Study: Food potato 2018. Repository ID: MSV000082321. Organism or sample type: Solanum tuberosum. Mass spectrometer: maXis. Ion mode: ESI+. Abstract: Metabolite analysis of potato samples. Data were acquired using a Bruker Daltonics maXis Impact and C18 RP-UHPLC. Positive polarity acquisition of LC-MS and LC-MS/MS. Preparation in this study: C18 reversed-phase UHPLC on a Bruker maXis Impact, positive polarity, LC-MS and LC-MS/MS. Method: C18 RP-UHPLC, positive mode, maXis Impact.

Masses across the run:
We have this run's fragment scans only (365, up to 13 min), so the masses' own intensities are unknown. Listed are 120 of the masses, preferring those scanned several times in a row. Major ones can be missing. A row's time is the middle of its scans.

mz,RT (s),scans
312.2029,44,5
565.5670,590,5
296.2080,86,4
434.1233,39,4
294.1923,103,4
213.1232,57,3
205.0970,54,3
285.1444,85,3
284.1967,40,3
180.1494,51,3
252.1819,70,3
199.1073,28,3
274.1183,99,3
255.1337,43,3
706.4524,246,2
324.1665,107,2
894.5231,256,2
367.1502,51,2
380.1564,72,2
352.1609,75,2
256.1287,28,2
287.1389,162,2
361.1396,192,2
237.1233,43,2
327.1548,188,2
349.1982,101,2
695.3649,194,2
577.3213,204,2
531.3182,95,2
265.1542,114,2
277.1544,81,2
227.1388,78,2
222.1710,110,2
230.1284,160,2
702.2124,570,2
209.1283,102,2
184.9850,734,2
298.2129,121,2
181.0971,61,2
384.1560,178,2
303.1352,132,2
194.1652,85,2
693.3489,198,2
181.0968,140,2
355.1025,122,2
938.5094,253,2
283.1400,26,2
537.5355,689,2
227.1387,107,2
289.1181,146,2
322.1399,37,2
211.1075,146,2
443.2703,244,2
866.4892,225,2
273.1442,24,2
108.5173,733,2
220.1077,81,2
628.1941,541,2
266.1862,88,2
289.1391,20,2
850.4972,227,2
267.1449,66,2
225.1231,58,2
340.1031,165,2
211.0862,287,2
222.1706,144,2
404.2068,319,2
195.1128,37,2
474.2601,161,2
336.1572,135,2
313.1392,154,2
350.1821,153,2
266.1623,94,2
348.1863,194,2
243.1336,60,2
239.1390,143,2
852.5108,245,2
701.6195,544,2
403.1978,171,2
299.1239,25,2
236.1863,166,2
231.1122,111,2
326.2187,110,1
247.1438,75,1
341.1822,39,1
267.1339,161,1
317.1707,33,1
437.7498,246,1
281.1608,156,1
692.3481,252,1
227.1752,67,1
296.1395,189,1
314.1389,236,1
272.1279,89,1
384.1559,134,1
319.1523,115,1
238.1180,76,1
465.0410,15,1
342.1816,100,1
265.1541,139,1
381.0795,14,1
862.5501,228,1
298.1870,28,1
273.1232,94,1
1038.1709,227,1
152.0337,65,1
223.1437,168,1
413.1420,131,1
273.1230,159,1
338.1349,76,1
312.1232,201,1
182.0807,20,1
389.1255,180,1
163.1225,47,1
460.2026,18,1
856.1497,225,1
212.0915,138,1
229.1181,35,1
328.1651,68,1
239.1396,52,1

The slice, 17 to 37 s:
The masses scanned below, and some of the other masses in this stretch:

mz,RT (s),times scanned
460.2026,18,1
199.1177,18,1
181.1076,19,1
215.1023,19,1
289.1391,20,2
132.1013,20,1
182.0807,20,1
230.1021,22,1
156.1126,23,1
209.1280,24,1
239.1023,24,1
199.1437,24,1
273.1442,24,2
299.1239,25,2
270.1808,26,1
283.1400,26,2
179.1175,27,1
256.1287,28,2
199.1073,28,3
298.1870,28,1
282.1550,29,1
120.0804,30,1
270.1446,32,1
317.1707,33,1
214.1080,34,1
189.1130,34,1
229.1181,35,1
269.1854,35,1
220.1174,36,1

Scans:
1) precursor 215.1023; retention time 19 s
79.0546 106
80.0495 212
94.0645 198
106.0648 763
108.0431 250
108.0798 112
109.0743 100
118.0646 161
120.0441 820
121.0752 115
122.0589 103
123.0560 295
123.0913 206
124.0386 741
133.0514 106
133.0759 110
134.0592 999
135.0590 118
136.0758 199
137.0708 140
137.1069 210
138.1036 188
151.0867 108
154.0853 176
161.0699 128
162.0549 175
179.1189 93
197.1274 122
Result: C9H15N2O4+; most likely C9H14N2O4 as [M+H]+. No structure assigned.
Peak assignments: 162.0549 C9H8NO2+ (loss of 2 H2O + NH3); 161.0699 C9H9N2O+ (loss of 3 H2O); 154.0853 C8H12NO2+ (loss of CH3NO2); 151.0867 C8H11N2O+ (loss of CH2O2 + H2O); 137.1069 C8H13N2+ (loss of CH2O4); 137.0708 C7H9N2O+ (loss of C2H6O3); 136.0758 C8H10NO+ (loss of CH5NO3); 134.0592 C8H8NO+; 133.0759 C8H9N2+; 133.0514 C8H7NO+•; 124.0386 C6H6NO2+ (loss of C3H9NO2); 123.0913 C7H11N2+ (loss of C2H4O4); 122.0589 C7H8NO+ (loss of C2H7NO3); 121.0752 C7H9N2+ (loss of C2H6O4); 120.0441 C7H6NO+; 118.0646 C8H8N+; 108.0798 C7H10N+; 108.0431 C6H6NO+; 106.0648 C7H8N+; 94.0645 C6H8N+; 80.0495 C5H6N+; 79.0546 C6H7+

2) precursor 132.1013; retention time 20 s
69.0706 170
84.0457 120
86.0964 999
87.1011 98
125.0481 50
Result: [M+H]+ of C6H13NO2; probably Isoleucine, CCC(C)C(N)C(=O)O or a near isomer. A better scan would help confirm this.
Peak assignments: 86.0964 C5H12N+ (loss of CH2O2); 69.0706 C5H9+ (loss of CH5NO2)

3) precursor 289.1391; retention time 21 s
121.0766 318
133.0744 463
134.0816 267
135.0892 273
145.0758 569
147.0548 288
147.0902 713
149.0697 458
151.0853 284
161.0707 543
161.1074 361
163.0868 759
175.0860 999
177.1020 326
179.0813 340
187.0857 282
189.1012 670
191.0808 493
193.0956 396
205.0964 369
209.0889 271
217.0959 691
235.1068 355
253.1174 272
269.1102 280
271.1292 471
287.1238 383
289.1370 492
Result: Composition C12H21N2O6+; not identified further.
Peak assignments: 289.1370 C12H21N2O6+ (precursor); 271.1292 C12H19N2O5+ (loss of H2O); 253.1174 C12H17N2O4+ (loss of 2 H2O); 235.1068 C12H15N2O3+ (loss of 3 H2O); 217.0959 C12H13N2O2+; 205.0964 C11H13N2O2+; 193.0956 C10H13N2O2+; 191.0808 C10H11N2O2+; 189.1012 C11H13N2O+; 187.0857 C11H11N2O+; 179.0813 C9H11N2O2+; 177.1020 C10H13N2O+; 175.0860 C10H11N2O+; 163.0868 C9H11N2O+; 161.1074 C10H13N2+; 161.0707 C9H9N2O+; 151.0853 C8H11N2O+; 149.0697 C8H9N2O+; 147.0902 C9H11N2+; 147.0548 C8H7N2O+; 145.0758 C9H9N2+; 134.0816 C5H12NO3+

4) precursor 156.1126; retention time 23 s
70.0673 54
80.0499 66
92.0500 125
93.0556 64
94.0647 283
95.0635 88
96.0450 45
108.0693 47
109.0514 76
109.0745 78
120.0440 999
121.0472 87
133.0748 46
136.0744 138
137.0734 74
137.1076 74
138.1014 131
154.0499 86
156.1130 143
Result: Losses from the precursor: H2O to 138.1014. Small ions: 138.1014 C7H12N3+, 94.0647 C6H8N+, 80.0499 C5H6N+.

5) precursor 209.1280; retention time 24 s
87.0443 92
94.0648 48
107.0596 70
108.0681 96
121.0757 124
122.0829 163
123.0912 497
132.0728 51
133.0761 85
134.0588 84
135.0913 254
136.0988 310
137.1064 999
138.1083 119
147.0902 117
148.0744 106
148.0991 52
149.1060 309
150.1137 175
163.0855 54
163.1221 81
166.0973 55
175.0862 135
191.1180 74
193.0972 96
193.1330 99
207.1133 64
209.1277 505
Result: Composition C11H17N2O2+; not identified further.
Peak assignments: 209.1277 C11H17N2O2+ (precursor); 193.0972 C10H13N2O2+ (loss of CH4); 191.1180 C11H15N2O+ (loss of H2O); 175.0862 C10H11N2O+; 163.1221 C10H15N2+ (loss of CH2O2); 163.0855 C9H11N2O+ (loss of C2H6O); 150.1137 C9H14N2+•; 149.1060 C9H13N2+ (loss of C2H4O2); 148.0744 C9H10NO+ (loss of C2H7NO); 147.0902 C9H11N2+ (loss of C2H6O2); 137.1064 C8H13N2+ (loss of C3H4O2); 136.0988 C8H12N2+•; 135.0913 C8H11N2+ (loss of C3H6O2); 134.0588 C8H8NO+ (loss of C3H9NO); 133.0761 C8H9N2+ (loss of C3H8O2); 123.0912 C7H11N2+ (loss of C4H6O2); 122.0829 C7H10N2+•; 121.0757 C7H9N2+ (loss of C4H8O2); 107.0596 C6H7N2+; 94.0648 C6H8N+; 87.0443 C4H7O2+

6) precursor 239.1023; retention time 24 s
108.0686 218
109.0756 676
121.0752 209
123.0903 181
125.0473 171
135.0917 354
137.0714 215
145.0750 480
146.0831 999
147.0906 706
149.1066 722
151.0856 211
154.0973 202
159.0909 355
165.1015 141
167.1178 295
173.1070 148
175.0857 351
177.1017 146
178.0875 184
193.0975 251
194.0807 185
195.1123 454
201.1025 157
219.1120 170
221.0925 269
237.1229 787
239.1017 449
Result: Composition C11H15N2O4+; not identified further.
Peak assignments: 239.1017 C11H15N2O4+ (precursor); 221.0925 C11H13N2O3+ (loss of H2O); 195.1123 C10H15N2O2+ (loss of CO2); 194.0807 C10H12NO3+ (loss of CH3NO); 177.1017 C10H13N2O+ (loss of CH2O3); 175.0857 C10H11N2O+ (loss of CH2O2 + H2O); 167.1178 C9H15N2O+ (loss of C2O3); 165.1015 C9H13N2O+ (loss of C2H2O3); 159.0909 C10H11N2+ (loss of CH4O4); 151.0856 C8H11N2O+ (loss of C3H4O3); 149.1066 C9H13N2+ (loss of C2H2O4); 147.0906 C9H11N2+ (loss of C2H4O4); 146.0831 C9H10N2+•; 145.0750 C9H9N2+ (loss of C2H6O4); 137.0714 C7H9N2O+; 135.0917 C8H11N2+; 125.0473 C6H7NO2+•; 123.0903 C7H11N2+; 121.0752 C7H9N2+; 109.0756 C6H9N2+; 108.0686 C6H8N2+•

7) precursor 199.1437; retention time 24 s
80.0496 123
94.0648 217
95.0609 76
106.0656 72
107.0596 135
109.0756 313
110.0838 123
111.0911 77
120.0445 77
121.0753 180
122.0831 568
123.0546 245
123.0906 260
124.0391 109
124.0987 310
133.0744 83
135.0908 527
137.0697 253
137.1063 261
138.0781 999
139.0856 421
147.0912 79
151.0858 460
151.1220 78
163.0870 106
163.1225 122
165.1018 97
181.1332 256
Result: C10H19N2O2+; most likely C10H18N2O2 as [M+H]+. No structure assigned.
Peak assignments: 181.1332 C10H17N2O+ (loss of H2O); 165.1018 C9H13N2O+; 163.1225 C10H15N2+ (loss of 2 H2O); 151.1220 C9H15N2+ (loss of CH4O2); 151.0858 C8H11N2O+; 147.0912 C9H11N2+; 139.0856 C7H11N2O+ (loss of C3H8O); 138.0781 C7H10N2O+•; 137.1063 C8H13N2+ (loss of C2H6O2); 137.0697 C7H9N2O+; 135.0908 C8H11N2+; 123.0906 C7H11N2+ (loss of C3H8O2); 122.0831 C7H10N2+•; 121.0753 C7H9N2+; 111.0911 C6H11N2+ (loss of C4H8O2); 109.0756 C6H9N2+ (loss of C4H10O2); 107.0596 C6H7N2+; 106.0656 C7H8N+; 95.0609 C5H7N2+; 94.0648 C6H8N+; 80.0496 C5H6N+

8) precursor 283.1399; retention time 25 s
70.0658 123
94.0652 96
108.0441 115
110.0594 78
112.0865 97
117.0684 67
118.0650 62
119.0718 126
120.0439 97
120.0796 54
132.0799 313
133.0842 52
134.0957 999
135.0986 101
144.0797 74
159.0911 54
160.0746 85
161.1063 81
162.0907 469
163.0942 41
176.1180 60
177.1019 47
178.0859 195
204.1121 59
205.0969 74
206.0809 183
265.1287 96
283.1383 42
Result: C12H19N4O4+; most likely C12H18N4O4 as [M+H]+. No structure assigned. Class: Carboxylic acids and derivatives.
Peak assignments: 283.1383 C12H19N4O4+ (precursor); 265.1287 C12H17N4O3+ (loss of H2O); 206.0809 C11H12NO3+ (loss of CH7N3O); 205.0969 C11H13N2O2+ (loss of CH6N2O2); 204.1121 C11H14N3O+ (loss of CH5NO3); 178.0859 C10H12NO2+; 177.1019 C10H13N2O+; 176.1180 C10H14N3+; 162.0907 C10H12NO+; 161.1063 C10H13N2+; 160.0746 C10H10NO+; 159.0911 C10H11N2+; 144.0797 C10H10N+; 134.0957 C9H12N+; 132.0799 C9H10N+; 120.0796 C8H10N+; 120.0439 C7H6NO+; 119.0718 C8H9N+•; 118.0650 C8H8N+; 112.0865 C5H10N3+; 110.0594 C6H8NO+; 108.0441 C6H6NO+; 94.0652 C6H8N+; 70.0658 C4H8N+

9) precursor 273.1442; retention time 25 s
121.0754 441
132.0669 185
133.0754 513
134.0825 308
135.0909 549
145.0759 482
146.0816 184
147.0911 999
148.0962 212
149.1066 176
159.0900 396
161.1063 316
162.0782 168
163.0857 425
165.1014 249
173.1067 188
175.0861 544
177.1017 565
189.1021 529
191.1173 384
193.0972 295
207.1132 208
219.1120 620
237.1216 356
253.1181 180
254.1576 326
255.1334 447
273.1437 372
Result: C12H21N2O5+; most likely C12H20N2O5 as [M+H]+. No structure assigned.
Structure candidates for C12H20N2O5 [M+H]+, most likely first: 4-[5-(3,4-dihydroxybutyl)pyrazin-2-yl]butane-1,2,3-triol, OCC(O)CCc1cnc(CC(O)C(O)CO)cn1: 18%; none of these: 82%
Peak assignments: 273.1437 C12H21N2O5+ (precursor); 255.1334 C12H19N2O4+ (loss of H2O); 237.1216 C12H17N2O3+ (loss of 2 H2O); 219.1120 C12H15N2O2+ (loss of 3 H2O); 207.1132 C11H15N2O2+; 193.0972 C10H13N2O2+; 191.1173 C11H15N2O+; 189.1021 C11H13N2O+; 177.1017 C10H13N2O+; 175.0861 C10H11N2O+; 173.1067 C11H13N2+; 165.1014 C9H13N2O+; 163.0857 C9H11N2O+; 162.0782 C9H10N2O+•; 161.1063 C10H13N2+; 149.1066 C9H13N2+; 147.0911 C9H11N2+; 145.0759 C9H9N2+; 135.0909 C8H11N2+; 134.0825 C8H10N2+•; 133.0754 C8H9N2+; 132.0669 C8H8N2+•; 121.0754 C7H9N2+

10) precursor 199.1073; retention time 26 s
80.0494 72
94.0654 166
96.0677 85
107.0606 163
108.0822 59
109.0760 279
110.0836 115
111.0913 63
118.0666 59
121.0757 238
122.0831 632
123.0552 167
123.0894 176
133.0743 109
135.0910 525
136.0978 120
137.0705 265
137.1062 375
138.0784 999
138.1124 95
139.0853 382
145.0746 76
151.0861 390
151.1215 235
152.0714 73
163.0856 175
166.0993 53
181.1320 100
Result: C9H15N2O3+; most likely C9H14N2O3 as [M+H]+. No structure assigned.
Peak assignments: 163.0856 C9H11N2O+ (loss of 2 H2O); 151.0861 C8H11N2O+ (loss of CH4O2); 145.0746 C9H9N2+ (loss of 3 H2O); 139.0853 C7H11N2O+ (loss of C2H4O2); 138.0784 C7H10N2O+•; 137.1062 C8H13N2+ (loss of CH2O3); 137.0705 C7H9N2O+ (loss of C2H6O2); 135.0910 C8H11N2+ (loss of CH2O2 + H2O); 123.0552 C6H7N2O+ (loss of C3H8O2); 122.0831 C7H10N2+•; 121.0757 C7H9N2+ (loss of C2H6O3); 111.0913 C6H11N2+ (loss of C3H4O3); 109.0760 C6H9N2+ (loss of C3H6O3); 107.0606 C6H7N2+ (loss of C3H8O3); 94.0654 C6H8N+; 80.0494 C5H6N+

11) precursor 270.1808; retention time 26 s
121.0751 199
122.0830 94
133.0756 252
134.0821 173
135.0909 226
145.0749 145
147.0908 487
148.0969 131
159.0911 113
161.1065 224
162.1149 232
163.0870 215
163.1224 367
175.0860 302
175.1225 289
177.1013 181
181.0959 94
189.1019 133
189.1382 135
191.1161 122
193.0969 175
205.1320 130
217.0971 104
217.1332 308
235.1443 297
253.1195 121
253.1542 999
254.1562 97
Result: Ion formula probably C13H24N3O3+.
Peak assignments: 253.1542 C13H21N2O3+ (loss of NH3); 235.1443 C13H19N2O2+ (loss of H2O + NH3); 217.1332 C13H17N2O+ (loss of 2 H2O + NH3); 205.1320 C12H17N2O+; 193.0969 C10H13N2O2+; 191.1161 C11H15N2O+; 189.1382 C12H17N2+; 189.1019 C11H13N2O+; 181.0959 C9H13N2O2+ (loss of C4H11NO); 177.1013 C10H13N2O+; 175.1225 C11H15N2+; 175.0860 C10H11N2O+; 163.1224 C10H15N2+; 162.1149 C10H14N2+•; 161.1065 C10H13N2+; 159.0911 C10H11N2+; 147.0908 C9H11N2+; 145.0749 C9H9N2+; 135.0909 C8H11N2+; 133.0756 C8H9N2+; 121.0751 C7H9N2+

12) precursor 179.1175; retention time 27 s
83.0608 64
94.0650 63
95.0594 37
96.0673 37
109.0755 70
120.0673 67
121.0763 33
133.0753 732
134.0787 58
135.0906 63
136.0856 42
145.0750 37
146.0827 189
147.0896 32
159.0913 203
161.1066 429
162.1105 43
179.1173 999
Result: Composition C10H15N2O+; not identified further.
Peak assignments: 179.1173 C10H15N2O+ (precursor); 161.1066 C10H13N2+ (loss of H2O); 146.0827 C9H10N2+•; 145.0750 C9H9N2+; 135.0906 C8H11N2+ (loss of C2H4O); 133.0753 C8H9N2+ (loss of C2H6O); 121.0763 C7H9N2+ (loss of C3H6O); 109.0755 C6H9N2+ (loss of C4H6O); 95.0594 C5H7N2+ (loss of C5H8O); 94.0650 C6H8N+ (loss of C4H7NO); 83.0608 C4H7N2+ (loss of C6H8O)

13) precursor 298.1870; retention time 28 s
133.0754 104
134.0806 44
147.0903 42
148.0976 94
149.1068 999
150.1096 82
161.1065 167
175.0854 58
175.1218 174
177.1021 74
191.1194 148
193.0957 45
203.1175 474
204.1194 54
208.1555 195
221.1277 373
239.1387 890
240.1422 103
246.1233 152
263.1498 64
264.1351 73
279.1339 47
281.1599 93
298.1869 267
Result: Ion formula probably C13H24N5O3+.
Peak assignments: 298.1869 C13H24N5O3+ (precursor); 281.1599 C13H21N4O3+ (loss of NH3); 263.1498 C13H19N4O2+ (loss of H2O + NH3); 239.1387 C12H19N2O3+ (loss of CH5N3); 221.1277 C12H17N2O2+ (loss of CH7N3O); 208.1555 C10H18N5+ (loss of C3H6O3); 203.1175 C12H15N2O+; 193.0957 C10H13N2O2+; 177.1021 C10H13N2O+; 175.1218 C11H15N2+; 175.0854 C10H11N2O+; 161.1065 C10H13N2+; 149.1068 C9H13N2+; 147.0903 C9H11N2+; 133.0754 C8H9N2+

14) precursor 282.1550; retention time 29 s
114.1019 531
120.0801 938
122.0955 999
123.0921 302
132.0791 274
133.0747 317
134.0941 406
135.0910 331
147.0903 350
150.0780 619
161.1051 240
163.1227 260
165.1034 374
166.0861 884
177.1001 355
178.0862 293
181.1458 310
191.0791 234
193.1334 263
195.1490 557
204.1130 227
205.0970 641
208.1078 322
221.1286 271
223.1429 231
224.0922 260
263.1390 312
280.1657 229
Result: Small ions: 147.0903 C9H11N2+, 135.0910 C8H11N2+, 133.0747 C8H9N2+, 123.0921 C7H11N2+, 122.0955 C8H12N+, 114.1019 C5H12N3+.

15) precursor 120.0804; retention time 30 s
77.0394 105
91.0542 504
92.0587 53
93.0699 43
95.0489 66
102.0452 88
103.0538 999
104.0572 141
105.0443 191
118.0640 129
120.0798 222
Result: Composition C8H10N+; not identified further.
Peak assignments: 120.0798 C8H10N+ (precursor); 103.0538 C8H7+ (loss of NH3); 93.0699 C7H9+ (loss of HCN); 91.0542 C7H7+ (loss of CH3N)

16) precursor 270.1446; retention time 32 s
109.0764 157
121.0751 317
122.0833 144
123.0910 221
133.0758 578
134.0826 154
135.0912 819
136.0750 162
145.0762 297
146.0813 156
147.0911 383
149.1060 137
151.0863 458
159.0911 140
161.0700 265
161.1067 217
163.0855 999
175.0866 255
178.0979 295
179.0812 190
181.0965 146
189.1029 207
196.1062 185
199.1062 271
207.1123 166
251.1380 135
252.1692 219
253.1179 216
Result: C12H20N3O4+; most likely C12H19N3O4 as [M+H]+. No structure assigned.
Peak assignments: 253.1179 C12H17N2O4+ (loss of NH3); 207.1123 C11H15N2O2+ (loss of CH5NO2); 199.1062 C9H15N2O3+ (loss of C3H5NO); 196.1062 C9H14N3O2+ (loss of C3H6O2); 181.0965 C9H13N2O2+ (loss of C3H7NO2); 179.0812 C9H11N2O2+ (loss of C3H9NO2); 178.0979 C11H14O2+•; 175.0866 C10H11N2O+; 163.0855 C9H11N2O+; 161.1067 C10H13N2+; 161.0700 C9H9N2O+; 159.0911 C10H11N2+; 151.0863 C8H11N2O+; 149.1060 C9H13N2+; 147.0911 C9H11N2+; 146.0813 C6H12NO3+; 145.0762 C9H9N2+; 136.0750 C8H10NO+; 135.0912 C8H11N2+; 134.0826 C8H10N2+•; 133.0758 C8H9N2+; 123.0910 C7H11N2+; 122.0833 C7H10N2+•; 121.0751 C7H9N2+; 109.0764 C6H9N2+

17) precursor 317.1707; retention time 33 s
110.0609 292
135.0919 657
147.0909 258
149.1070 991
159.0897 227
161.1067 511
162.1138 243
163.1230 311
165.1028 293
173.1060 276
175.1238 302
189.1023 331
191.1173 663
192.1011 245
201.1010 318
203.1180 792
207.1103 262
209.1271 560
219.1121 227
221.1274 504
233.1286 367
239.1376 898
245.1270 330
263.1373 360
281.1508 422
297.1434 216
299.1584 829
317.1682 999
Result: C14H25N2O6+; most likely C14H24N2O6 as [M+H]+. No structure assigned.
Structure candidates for C14H24N2O6 [M+H]+, most likely first: CC(c1cnc(C(C)C(O)C(O)CO)cn1)C(O)C(O)CO: 18%; none of these: 82%
Peak assignments: 317.1682 C14H25N2O6+ (precursor); 299.1584 C14H23N2O5+ (loss of H2O); 263.1373 C14H19N2O3+ (loss of 3 H2O); 245.1270 C14H17N2O2+; 239.1376 C12H19N2O3+ (loss of C2H6O3); 233.1286 C13H17N2O2+; 221.1274 C12H17N2O2+; 219.1121 C12H15N2O2+; 209.1271 C11H17N2O2+; 203.1180 C12H15N2O+; 201.1010 C12H13N2O+; 192.1011 C11H14NO2+; 191.1173 C11H15N2O+; 189.1023 C11H13N2O+; 173.1060 C11H13N2+; 163.1230 C10H15N2+; 162.1138 C10H14N2+•; 161.1067 C10H13N2+; 149.1070 C9H13N2+; 147.0909 C9H11N2+; 135.0919 C8H11N2+

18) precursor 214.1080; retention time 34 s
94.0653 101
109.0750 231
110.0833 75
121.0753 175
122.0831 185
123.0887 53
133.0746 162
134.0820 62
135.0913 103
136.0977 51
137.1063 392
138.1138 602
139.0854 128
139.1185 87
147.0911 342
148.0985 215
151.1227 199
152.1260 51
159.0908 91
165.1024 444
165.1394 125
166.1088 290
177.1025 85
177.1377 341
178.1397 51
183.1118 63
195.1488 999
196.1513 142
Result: Small ions: 159.0908 C10H11N2+, 151.1227 C9H15N2+, 147.0911 C9H11N2+, 137.1063 C8H13N2+, 135.0913 C8H11N2+, 133.0746 C8H9N2+, 121.0753 C7H9N2+, 109.0750 C6H9N2+, 94.0653 C6H8N+.

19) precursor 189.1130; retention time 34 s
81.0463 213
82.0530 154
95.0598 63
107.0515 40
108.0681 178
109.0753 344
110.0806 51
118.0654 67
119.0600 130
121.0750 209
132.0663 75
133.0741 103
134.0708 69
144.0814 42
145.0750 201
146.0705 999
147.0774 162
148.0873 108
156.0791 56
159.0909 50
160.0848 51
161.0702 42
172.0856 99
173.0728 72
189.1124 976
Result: C10H13N4+; most likely C10H12N4 as [M+H]+. No structure assigned.
Peak assignments: 189.1124 C10H13N4+ (precursor); 172.0856 C10H10N3+ (loss of NH3); 148.0873 C8H10N3+ (loss of C2H3N); 146.0705 C8H8N3+ (loss of C2H5N); 145.0750 C9H9N2+ (loss of CH4N2); 134.0708 C7H8N3+ (loss of C3H5N); 121.0750 C7H9N2+ (loss of C3H4N2); 119.0600 C7H7N2+ (loss of C3H6N2); 118.0654 C8H8N+ (loss of C2H5N3); 109.0753 C6H9N2+ (loss of C4H4N2); 108.0681 C6H8N2+•; 95.0598 C5H7N2+ (loss of C5H6N2)

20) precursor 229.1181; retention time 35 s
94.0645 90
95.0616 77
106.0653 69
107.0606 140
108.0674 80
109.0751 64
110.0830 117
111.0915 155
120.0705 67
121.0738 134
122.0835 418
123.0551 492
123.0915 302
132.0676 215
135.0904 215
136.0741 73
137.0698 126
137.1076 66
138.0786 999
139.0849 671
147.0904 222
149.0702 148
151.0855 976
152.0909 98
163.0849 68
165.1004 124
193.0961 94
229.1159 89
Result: C10H17N2O4+; most likely C10H16N2O4 as [M+H]+. No structure assigned.
Structure candidates for C10H16N2O4 [M+H]+, most likely first: 1-(5-ethylpyrazin-2-yl)butane-1,2,3,4-tetrol, CCc1cnc(C(O)C(O)C(O)CO)cn1: 18%; 1-(6-ethylpyrazin-2-yl)butane-1,2,3,4-tetrol, CCc1cncc(C(O)C(O)C(O)CO)n1: 14%; 1-(5,6-dimethylpyrazin-2-yl)butane-1,2,3,4-tetrol, Cc1ncc(C(O)C(O)C(O)CO)nc1C: 4%; none of these: 64%
Peak assignments: 229.1159 C10H17N2O4+ (precursor); 193.0961 C10H13N2O2+ (loss of 2 H2O); 151.0855 C8H11N2O+ (loss of C2H6O3); 149.0702 C8H9N2O+; 147.0904 C9H11N2+; 138.0786 C7H10N2O+•; 137.1076 C8H13N2+ (loss of C2H4O4); 137.0698 C7H9N2O+ (loss of C3H8O3); 135.0904 C8H11N2+ (loss of C2H6O4); 132.0676 C8H8N2+•; 123.0915 C7H11N2+; 123.0551 C6H7N2O+; 122.0835 C7H10N2+•; 111.0915 C6H11N2+; 109.0751 C6H9N2+; 107.0606 C6H7N2+; 106.0653 C7H8N+; 94.0645 C6H8N+

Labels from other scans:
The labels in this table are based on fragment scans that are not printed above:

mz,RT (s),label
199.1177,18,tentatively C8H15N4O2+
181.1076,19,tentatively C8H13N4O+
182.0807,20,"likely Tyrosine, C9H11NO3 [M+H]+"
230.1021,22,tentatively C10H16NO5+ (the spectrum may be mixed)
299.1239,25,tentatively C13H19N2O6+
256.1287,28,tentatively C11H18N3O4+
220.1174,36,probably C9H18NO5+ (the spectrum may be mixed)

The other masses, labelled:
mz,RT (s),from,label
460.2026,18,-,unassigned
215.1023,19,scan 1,probably C9H14N2O4 [M+H]+
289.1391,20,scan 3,C12H21N2O6+
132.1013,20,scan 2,"likely Isoleucine or an isomer, C6H13NO2 [M+H]+"
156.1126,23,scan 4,unassigned
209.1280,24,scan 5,C11H17N2O2+
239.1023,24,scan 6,C11H15N2O4+
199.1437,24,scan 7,probably C10H18N2O2 [M+H]+
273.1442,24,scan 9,probably C12H20N2O5 [M+H]+
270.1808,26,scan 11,tentatively C13H24N3O3+
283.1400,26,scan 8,probably C12H18N4O4 [M+H]+
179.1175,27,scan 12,C10H15N2O+
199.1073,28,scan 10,probably C9H14N2O3 [M+H]+
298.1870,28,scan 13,tentatively C13H24N5O3+
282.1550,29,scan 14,unassigned
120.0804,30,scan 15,C8H10N+
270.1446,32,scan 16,probably C12H19N3O4 [M+H]+
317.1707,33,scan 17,probably C14H24N2O6 [M+H]+
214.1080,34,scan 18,unassigned
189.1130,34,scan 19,probably C10H12N4 [M+H]+
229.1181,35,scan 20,probably C10H16N2O4 [M+H]+
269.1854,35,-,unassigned